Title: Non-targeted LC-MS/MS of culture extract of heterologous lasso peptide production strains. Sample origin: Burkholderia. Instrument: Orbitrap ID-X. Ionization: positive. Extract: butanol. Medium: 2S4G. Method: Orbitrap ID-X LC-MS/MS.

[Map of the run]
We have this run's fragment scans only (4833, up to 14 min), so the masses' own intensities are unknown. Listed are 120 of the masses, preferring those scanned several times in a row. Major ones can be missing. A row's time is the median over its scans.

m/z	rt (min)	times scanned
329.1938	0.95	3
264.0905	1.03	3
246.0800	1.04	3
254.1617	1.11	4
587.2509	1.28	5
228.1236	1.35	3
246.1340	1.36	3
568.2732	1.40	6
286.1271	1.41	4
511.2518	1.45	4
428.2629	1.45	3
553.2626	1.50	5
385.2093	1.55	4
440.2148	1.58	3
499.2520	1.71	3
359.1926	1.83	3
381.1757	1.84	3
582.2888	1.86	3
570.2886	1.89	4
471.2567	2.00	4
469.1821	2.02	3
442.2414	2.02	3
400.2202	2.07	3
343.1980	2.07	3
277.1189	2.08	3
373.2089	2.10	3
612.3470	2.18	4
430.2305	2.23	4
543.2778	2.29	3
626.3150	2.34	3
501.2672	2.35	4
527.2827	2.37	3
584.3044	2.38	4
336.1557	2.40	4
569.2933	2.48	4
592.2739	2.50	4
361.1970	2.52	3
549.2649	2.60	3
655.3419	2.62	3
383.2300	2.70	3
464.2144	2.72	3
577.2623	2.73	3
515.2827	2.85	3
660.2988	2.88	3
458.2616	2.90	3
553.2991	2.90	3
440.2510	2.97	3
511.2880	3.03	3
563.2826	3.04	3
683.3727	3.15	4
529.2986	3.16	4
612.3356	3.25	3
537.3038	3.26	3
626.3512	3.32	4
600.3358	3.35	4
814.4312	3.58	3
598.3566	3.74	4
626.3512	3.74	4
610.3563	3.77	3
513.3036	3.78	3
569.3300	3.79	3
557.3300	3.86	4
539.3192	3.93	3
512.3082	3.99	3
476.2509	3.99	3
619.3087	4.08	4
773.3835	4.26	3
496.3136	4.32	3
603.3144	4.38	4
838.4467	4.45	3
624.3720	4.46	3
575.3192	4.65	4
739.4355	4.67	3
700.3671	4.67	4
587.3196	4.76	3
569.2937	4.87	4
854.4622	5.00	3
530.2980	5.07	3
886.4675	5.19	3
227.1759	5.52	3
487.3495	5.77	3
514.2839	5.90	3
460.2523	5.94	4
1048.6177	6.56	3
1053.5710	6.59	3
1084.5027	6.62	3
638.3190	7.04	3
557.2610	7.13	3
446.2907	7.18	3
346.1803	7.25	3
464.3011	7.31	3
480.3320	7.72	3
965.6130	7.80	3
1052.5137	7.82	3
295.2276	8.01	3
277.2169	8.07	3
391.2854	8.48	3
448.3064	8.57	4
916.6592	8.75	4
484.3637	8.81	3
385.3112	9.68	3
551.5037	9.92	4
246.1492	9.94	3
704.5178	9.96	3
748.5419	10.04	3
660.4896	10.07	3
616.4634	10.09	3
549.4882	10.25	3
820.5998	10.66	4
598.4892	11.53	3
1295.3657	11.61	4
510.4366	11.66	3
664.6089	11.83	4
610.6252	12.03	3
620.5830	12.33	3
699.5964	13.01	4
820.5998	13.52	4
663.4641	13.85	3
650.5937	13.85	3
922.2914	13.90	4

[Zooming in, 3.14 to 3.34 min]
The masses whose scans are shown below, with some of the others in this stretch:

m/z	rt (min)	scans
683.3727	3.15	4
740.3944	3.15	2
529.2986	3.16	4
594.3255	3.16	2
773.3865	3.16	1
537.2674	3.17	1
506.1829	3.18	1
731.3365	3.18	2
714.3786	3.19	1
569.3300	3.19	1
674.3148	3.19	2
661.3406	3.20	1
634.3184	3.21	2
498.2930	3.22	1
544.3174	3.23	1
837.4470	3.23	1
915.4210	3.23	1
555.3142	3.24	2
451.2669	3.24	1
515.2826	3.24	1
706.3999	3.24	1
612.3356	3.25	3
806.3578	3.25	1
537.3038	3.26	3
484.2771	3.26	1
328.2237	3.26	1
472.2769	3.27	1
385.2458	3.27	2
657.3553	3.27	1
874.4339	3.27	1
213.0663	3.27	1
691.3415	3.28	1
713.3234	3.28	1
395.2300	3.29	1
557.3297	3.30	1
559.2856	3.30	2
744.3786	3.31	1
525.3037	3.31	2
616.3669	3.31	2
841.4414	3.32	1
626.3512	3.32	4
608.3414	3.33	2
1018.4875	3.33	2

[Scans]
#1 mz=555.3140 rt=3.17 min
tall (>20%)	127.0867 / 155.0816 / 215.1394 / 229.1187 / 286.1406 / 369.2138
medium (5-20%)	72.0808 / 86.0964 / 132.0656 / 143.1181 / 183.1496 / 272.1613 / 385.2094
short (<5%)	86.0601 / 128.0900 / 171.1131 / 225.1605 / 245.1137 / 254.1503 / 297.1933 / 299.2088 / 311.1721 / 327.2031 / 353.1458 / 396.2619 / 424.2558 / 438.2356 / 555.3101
Likely formula C25H42N6O8 ([M+H]+, ion C25H43N6O8+).
Assigned peaks:
72.0808 C4H10N+
86.0964 C5H12N+
127.0867 C6H11N2O+
132.0656 C5H10NO3+
143.1181 C7H15N2O+
155.0816 C7H11N2O2+
183.1496 C10H19N2O+
215.1394 C10H19N2O3+
229.1187 C10H17N2O4+
272.1613 C12H22N3O4+
286.1406 C12H20N3O5+
369.2138 C17H29N4O5+
385.2094 C17H29N4O6+
555.3101 C25H43N6O8+ precursor

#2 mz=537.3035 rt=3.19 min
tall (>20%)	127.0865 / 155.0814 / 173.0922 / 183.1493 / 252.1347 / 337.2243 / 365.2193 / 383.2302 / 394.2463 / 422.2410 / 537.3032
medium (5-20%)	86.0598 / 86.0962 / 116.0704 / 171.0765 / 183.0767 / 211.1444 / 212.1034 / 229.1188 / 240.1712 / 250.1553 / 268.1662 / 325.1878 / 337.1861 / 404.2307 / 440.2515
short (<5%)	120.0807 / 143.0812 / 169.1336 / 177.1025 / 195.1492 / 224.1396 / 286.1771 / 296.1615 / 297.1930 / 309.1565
Tentatively CCC(C)C(NC(=O)C1CCCN1C(=O)CNC(=O)C1CCCN1)C(=O)NCC(=O)N1CCCC1C(=O)O or a related isomer (C25H40N6O7, [M+H]+). Likely class: Polypeptides.
Assigned peaks:
86.0598 C4H8NO+
86.0962 C5H12N+
116.0704 C5H10NO2+
120.0807 C8H10N+
127.0865 C6H11N2O+
143.0812 C6H11N2O2+
155.0814 C7H11N2O2+
169.1336 C9H17N2O+
171.0765 C7H11N2O3+
173.0922 C7H13N2O3+
183.0767 C8H11N2O3+
183.1493 C10H19N2O+
195.1492 C11H19N2O+
211.1444 C11H19N2O2+
212.1034 C9H14N3O3+
224.1396 C11H18N3O2+
240.1712 C12H22N3O2+
250.1553 C13H20N3O2+
252.1347 C12H18N3O3+
268.1662 C13H22N3O3+
286.1771 C13H24N3O4+
296.1615 C14H22N3O4+
325.1878 C15H25N4O4+
337.1861 C16H25N4O4+
337.2243 C17H29N4O3+
365.2193 C18H29N4O4+
422.2410 C20H32N5O5+
440.2515 C20H34N5O6+ (loss of C5H7NO)
537.3032 C25H41N6O7+ precursor
Chance of each structure for C25H40N6O7 [M+H]+:
CCC(C)C(NC(=O)C1CCCN1C(=O)CNC(=O)C1CCCN1)C(=O)NCC(=O)N1CCCC1C(=O)O: 29%
CC(C)CC(NC(=O)C1CCCN1C(=O)CNC(=O)C1CCCN1)C(=O)NCC(=O)N1CCCC1C(=O)O (in silico): 7%
something else: 64%

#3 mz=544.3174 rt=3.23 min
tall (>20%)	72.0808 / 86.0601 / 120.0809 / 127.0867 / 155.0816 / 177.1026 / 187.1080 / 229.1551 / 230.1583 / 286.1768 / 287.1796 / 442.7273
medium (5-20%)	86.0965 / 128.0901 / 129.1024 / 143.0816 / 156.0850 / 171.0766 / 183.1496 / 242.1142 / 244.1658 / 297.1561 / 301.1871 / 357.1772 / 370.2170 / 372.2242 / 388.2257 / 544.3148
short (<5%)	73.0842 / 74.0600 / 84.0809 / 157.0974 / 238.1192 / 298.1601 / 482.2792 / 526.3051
By mass alone: 171.0766 C7H11N2O3+, 155.0816 C7H11N2O2+, 143.0816 C6H11N2O2+, 129.1024 C6H13N2O+, 127.0867 C6H11N2O+, 120.0809 C8H10N+, 86.0965 C5H12N+, 86.0601 C4H8NO+, 72.0808 C4H10N+. Often a marker: 120.0809 (phenylalanine immonium); isomers are possible. No formula scored well. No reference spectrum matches.

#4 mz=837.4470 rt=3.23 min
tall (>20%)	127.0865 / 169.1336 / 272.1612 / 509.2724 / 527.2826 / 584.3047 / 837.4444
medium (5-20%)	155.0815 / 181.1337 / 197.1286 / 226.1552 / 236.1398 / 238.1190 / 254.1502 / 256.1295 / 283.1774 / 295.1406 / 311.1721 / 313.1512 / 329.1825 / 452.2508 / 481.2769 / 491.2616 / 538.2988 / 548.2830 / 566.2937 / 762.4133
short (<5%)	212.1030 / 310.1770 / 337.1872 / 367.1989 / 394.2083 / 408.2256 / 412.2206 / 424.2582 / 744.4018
Tentative composition C37H61N10O12+. This ion alone may not settle the call.
Assigned peaks:
127.0865 C6H11N2O+
155.0815 C7H11N2O2+
169.1336 C9H17N2O+
181.1337 C10H17N2O+
197.1286 C10H17N2O2+
212.1030 C9H14N3O3+
226.1552 C11H20N3O2+
236.1398 C12H18N3O2+
238.1190 C11H16N3O3+
254.1502 C12H20N3O3+
256.1295 C11H18N3O4+
283.1774 C13H23N4O3+
762.4133 C35H56N9O10+ (loss of C2H5NO2)
837.4444 C37H61N10O12+ precursor

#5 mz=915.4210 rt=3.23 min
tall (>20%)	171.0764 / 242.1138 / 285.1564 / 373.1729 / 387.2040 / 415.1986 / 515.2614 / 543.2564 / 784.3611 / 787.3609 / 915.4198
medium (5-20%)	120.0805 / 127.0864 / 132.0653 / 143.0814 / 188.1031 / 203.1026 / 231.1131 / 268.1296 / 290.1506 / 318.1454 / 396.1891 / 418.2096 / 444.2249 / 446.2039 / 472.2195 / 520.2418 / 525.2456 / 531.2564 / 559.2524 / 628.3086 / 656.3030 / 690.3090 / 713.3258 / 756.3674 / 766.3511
By mass alone: 171.0764 C7H11N2O3+, 143.0814 C6H11N2O2+, 132.0653 C5H10NO3+, 127.0864 C6H11N2O+, 120.0805 C8H10N+. No formula scored well. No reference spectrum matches.

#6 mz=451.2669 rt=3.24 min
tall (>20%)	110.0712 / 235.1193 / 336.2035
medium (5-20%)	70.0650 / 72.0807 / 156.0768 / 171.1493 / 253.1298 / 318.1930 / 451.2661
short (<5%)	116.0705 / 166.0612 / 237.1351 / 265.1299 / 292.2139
Likely formula C21H34N6O5 ([M+H]+, ion C21H35N6O5+). Likely class: Polypeptides.
Assigned peaks:
70.0650 C4H8N+
72.0807 C4H10N+
110.0712 C5H8N3+
116.0705 C5H10NO2+
156.0768 C6H10N3O2+
171.1493 C9H19N2O+
235.1193 C11H15N4O2+
237.1351 C11H17N4O2+
253.1298 C11H17N4O3+
318.1930 C16H24N5O2+
336.2035 C16H26N5O3+
451.2661 C21H35N6O5+ precursor
Chance of each structure for C21H34N6O5 [M+H]+:
CC(C)C(N)C(=O)NC(C(=O)NC(Cc1cnc[nH]1)C(=O)N1CCCC1C(=O)O)C(C)C (in silico): 20%
something else: 80%

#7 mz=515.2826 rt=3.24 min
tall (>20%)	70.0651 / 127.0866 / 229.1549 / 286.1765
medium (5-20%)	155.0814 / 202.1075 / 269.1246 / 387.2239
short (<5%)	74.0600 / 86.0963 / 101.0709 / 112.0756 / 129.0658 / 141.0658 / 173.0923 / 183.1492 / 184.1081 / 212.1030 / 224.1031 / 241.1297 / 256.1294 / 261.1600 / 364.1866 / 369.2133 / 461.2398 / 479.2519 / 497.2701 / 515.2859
Tentative composition C22H39N6O8+.
Assigned peaks:
70.0651 C4H8N+
74.0600 C3H8NO+
101.0709 C4H9N2O+
127.0866 C6H11N2O+
155.0814 C7H11N2O2+
183.1492 C10H19N2O+
202.1075 C9H16NO4+
212.1030 C9H14N3O3+
229.1549 C11H21N2O3+
261.1600 C15H21N2O2+
269.1246 C11H17N4O4+
286.1765 C13H24N3O4+
387.2239 C17H31N4O6+
515.2859 C22H39N6O8+ precursor

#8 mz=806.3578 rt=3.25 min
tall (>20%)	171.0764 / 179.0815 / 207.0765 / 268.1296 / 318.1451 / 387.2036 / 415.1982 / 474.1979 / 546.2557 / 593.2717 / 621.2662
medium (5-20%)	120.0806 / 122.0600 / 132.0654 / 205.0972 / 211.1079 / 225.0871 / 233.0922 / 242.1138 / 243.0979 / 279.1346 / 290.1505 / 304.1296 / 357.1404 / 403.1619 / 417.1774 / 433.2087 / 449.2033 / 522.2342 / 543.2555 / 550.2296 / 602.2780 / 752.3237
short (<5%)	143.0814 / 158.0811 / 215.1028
Losses from the precursor: 3 H2O to 752.3237. By mass alone: 171.0764 C7H11N2O3+, 132.0654 C5H10NO3+, 122.0600 C7H8NO+, 120.0806 C8H10N+. No formula scored well. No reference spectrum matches.

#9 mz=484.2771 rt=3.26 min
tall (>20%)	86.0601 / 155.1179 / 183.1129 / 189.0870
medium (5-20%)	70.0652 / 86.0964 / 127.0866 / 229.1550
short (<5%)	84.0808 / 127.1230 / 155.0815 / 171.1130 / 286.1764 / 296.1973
Likely formula C22H37N5O7 ([M+H]+, ion C22H38N5O7+).
Assigned peaks:
70.0652 C4H8N+
86.0601 C4H8NO+
86.0964 C5H12N+
127.0866 C6H11N2O+
155.1179 C8H15N2O+
183.1129 C9H15N2O2+
189.0870 C7H13N2O4+
229.1550 C11H21N2O3+
286.1764 C13H24N3O4+

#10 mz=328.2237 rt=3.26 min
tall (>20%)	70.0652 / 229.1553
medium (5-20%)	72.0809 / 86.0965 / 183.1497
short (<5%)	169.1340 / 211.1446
Tentatively Diprotin B, CC(C)CC(NC(=O)C1CCCN1C(=O)C(N)C(C)C)C(=O)O or a related isomer (C16H29N3O4, [M+H]+). Likely class: Carboxylic acids and derivatives.
Assigned peaks:
70.0652 C4H8N+
72.0809 C4H10N+
86.0965 C5H12N+
183.1497 C10H19N2O+
229.1553 C11H21N2O3+ (loss of C5H9NO)
Chance of each structure for C16H29N3O4 [M+H]+:
Diprotin B, CC(C)CC(NC(=O)C1CCCN1C(=O)C(N)C(C)C)C(=O)O: 30%
CCC(C)C(NC(=O)C1CCCN1C(=O)C(N)C(C)C)C(=O)O: 11%
something else: 59%

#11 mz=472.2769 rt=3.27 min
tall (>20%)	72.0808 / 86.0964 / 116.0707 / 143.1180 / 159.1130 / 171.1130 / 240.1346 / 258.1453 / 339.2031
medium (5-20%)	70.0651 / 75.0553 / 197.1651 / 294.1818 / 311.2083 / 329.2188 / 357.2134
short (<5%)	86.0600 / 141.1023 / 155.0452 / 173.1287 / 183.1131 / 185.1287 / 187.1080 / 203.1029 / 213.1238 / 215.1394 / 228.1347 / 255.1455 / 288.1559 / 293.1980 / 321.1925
Likely formula C21H37N5O7 ([M+H]+, ion C21H38N5O7+).
Assigned peaks:
70.0651 C4H8N+
72.0808 C4H10N+
75.0553 C2H7N2O+
86.0964 C5H12N+
116.0707 C5H10NO2+
141.1023 C7H13N2O+
143.1180 C7H15N2O+
159.1130 C7H15N2O2+
171.1130 C8H15N2O2+
197.1651 C11H21N2O+
240.1346 C11H18N3O3+
258.1453 C11H20N3O4+
293.1980 C15H25N4O2+
294.1818 C15H24N3O3+
311.2083 C15H27N4O3+
329.2188 C15H29N4O4+
339.2031 C16H27N4O4+
357.2134 C16H29N4O5+

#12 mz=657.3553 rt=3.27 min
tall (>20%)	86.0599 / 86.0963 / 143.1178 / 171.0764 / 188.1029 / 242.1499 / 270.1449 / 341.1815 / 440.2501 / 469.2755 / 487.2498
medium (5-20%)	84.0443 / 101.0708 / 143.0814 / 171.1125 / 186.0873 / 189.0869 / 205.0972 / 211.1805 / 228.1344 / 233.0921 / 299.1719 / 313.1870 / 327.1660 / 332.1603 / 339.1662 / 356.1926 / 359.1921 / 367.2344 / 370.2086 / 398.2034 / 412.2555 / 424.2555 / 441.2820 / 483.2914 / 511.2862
By mass alone: 171.0764 C7H11N2O3+, 143.1178 C7H15N2O+, 143.0814 C6H11N2O2+, 101.0708 C4H9N2O+, 86.0963 C5H12N+, 86.0599 C4H8NO+, 84.0443 C4H6NO+. Often a marker: 86.0963 (leucine or isoleucine immonium); isomers are possible. No formula scored well. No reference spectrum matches.

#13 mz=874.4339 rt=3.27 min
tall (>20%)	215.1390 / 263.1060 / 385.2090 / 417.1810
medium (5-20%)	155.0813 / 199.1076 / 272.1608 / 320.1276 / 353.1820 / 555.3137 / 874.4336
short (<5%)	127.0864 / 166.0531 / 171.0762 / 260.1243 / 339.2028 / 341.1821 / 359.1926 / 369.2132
Tentative composition C38H61N9NaO13+. This ion alone may not settle the call.
Assigned peaks:
127.0864 C6H11N2O+
155.0813 C7H11N2O2+
171.0762 C7H11N2O3+
199.1076 C9H15N2O3+
215.1390 C10H19N2O3+
272.1608 C12H22N3O4+
874.4336 C38H61N9NaO13+ precursor

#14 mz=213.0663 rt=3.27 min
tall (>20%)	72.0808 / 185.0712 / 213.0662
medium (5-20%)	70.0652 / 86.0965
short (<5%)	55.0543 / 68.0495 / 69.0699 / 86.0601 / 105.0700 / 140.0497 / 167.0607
Likely formula C12H8N2O2 ([M+H]+, ion C12H9N2O2+).
Assigned peaks:
185.0712 C11H9N2O+ (loss of CO)
213.0662 C12H9N2O2+ precursor

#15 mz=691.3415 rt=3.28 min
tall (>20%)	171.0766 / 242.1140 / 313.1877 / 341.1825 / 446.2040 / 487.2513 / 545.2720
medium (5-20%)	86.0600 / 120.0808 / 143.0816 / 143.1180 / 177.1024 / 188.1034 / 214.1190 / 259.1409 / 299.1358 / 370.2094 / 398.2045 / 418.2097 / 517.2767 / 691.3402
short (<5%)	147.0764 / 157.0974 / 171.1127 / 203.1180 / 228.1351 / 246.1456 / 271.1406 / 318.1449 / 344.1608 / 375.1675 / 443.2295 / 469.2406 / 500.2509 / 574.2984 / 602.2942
Tentative composition C31H47N8O10+. This ion alone may not settle the call.
Assigned peaks:
86.0600 C4H8NO+
120.0808 C8H10N+
143.0816 C6H11N2O2+
143.1180 C7H15N2O+
171.0766 C7H11N2O3+
177.1024 C10H13N2O+
188.1034 C7H14N3O3+
214.1190 C9H16N3O3+
370.2094 C16H28N5O5+
398.2045 C17H28N5O6+
418.2097 C20H28N5O5+
487.2513 C20H35N6O8+
545.2720 C26H37N6O7+
691.3402 C31H47N8O10+ precursor

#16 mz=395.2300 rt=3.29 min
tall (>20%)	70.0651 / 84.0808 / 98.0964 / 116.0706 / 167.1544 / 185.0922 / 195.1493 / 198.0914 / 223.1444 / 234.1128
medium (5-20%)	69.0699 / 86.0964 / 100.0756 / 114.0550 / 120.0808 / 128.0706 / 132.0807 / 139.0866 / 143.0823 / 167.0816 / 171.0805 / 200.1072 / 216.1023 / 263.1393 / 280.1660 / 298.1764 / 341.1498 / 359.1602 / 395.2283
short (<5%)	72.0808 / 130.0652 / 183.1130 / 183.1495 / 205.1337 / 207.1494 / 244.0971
By mass alone: 167.1544 C10H19N2+, 167.0816 C8H11N2O2+, 139.0866 C7H11N2O+, 132.0807 C9H10N+, 128.0706 C6H10NO2+, 120.0808 C8H10N+, 116.0706 C5H10NO2+, 114.0550 C5H8NO2+, 100.0756 C5H10NO+, 98.0964 C6H12N+, 86.0964 C5H12N+, 84.0808 C5H10N+, 70.0651 C4H8N+, 69.0699 C5H9+. Often a marker: 84.0808 (lysine or pipecolate immonium), 70.0651 (proline immonium); isomers are possible. Ranked ion formulas (unconfirmed): C19H31N4O5+ 0.12. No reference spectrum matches.

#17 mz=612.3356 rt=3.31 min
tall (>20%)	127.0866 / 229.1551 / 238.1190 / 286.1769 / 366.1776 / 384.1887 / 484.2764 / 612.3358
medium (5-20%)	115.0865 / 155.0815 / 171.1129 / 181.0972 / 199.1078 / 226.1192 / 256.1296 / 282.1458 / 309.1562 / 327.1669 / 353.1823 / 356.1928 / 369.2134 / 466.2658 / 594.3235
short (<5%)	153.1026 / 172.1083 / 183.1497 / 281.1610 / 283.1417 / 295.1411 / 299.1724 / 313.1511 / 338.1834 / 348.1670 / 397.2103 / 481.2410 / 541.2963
Likely formula C27H45N7O9 ([M+H]+, ion C27H46N7O9+). Likely class: Polypeptides.
Assigned peaks:
115.0865 C5H11N2O+
127.0866 C6H11N2O+
153.1026 C8H13N2O+
155.0815 C7H11N2O2+
171.1129 C8H15N2O2+
181.0972 C9H13N2O2+
183.1497 C10H19N2O+
199.1078 C9H15N2O3+
226.1192 C10H16N3O3+
229.1551 C11H21N2O3+
238.1190 C11H16N3O3+
281.1610 C13H21N4O3+
309.1562 C14H21N4O4+
327.1669 C14H23N4O5+
338.1834 C15H24N5O4+
353.1823 C16H25N4O5+
366.1776 C16H24N5O5+
384.1887 C16H26N5O6+
466.2658 C22H36N5O6+
481.2410 C21H33N6O7+
484.2764 C22H38N5O7+
541.2963 C24H41N6O8+ (loss of C3H5NO)
594.3235 C27H44N7O8+ (loss of H2O)
612.3358 C27H46N7O9+ precursor

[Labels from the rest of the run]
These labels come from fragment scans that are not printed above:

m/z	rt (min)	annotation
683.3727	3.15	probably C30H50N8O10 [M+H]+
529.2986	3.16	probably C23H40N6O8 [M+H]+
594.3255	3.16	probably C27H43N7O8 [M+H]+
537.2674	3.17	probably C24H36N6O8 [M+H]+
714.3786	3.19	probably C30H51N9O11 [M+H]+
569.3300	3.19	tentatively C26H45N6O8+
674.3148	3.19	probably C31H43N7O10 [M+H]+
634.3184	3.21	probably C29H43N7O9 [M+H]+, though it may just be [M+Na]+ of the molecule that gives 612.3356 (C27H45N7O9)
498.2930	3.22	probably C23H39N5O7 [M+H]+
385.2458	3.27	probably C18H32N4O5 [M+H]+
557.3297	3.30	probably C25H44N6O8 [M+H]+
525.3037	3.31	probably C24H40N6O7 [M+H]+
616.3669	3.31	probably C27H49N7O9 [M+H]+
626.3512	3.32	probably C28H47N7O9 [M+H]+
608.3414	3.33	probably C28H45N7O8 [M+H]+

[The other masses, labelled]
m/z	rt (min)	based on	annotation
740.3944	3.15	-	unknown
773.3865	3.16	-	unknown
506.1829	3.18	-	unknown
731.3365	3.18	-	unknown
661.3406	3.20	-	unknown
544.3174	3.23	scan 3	unknown
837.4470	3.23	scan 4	tentatively C37H61N10O12+
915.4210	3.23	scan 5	unknown
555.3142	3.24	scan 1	probably C25H42N6O8 [M+H]+
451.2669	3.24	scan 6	probably C21H34N6O5 [M+H]+
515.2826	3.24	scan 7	tentatively C22H39N6O8+
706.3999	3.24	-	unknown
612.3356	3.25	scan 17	probably C27H45N7O9 [M+H]+
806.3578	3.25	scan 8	unknown
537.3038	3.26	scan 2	tentatively CCC(C)C(NC(=O)C1CCCN1C(=O)CNC(=O)C1CCCN1)C(=O)NCC(=O)N1CCCC1C(=O)O or an isomer, C25H40N6O7 [M+H]+
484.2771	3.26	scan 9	probably C22H37N5O7 [M+H]+
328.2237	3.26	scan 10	tentatively Diprotin B or an isomer, C16H29N3O4 [M+H]+
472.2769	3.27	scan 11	probably C21H37N5O7 [M+H]+
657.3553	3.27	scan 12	unknown
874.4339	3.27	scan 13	tentatively C38H61N9NaO13+
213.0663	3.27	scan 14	probably C12H8N2O2 [M+H]+
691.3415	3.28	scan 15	tentatively C31H47N8O10+
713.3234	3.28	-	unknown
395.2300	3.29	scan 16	unknown
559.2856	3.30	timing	probably [M+Na]+ of the molecule that gives 537.3038 (C25H40N6O7)
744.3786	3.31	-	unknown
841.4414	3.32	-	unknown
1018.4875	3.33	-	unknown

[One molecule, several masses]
- At 3.26 min, 2 masses probably come from one molecule, tentatively CCC(C)C(NC(=O)C1CCCN1C(=O)CNC(=O)C1CCCN1)C(=O)NCC(=O)N1CCCC1C(=O)O or an isomer (C25H40N6O7): 537.3038 [M+H]+ and 559.2856 [M+Na]+.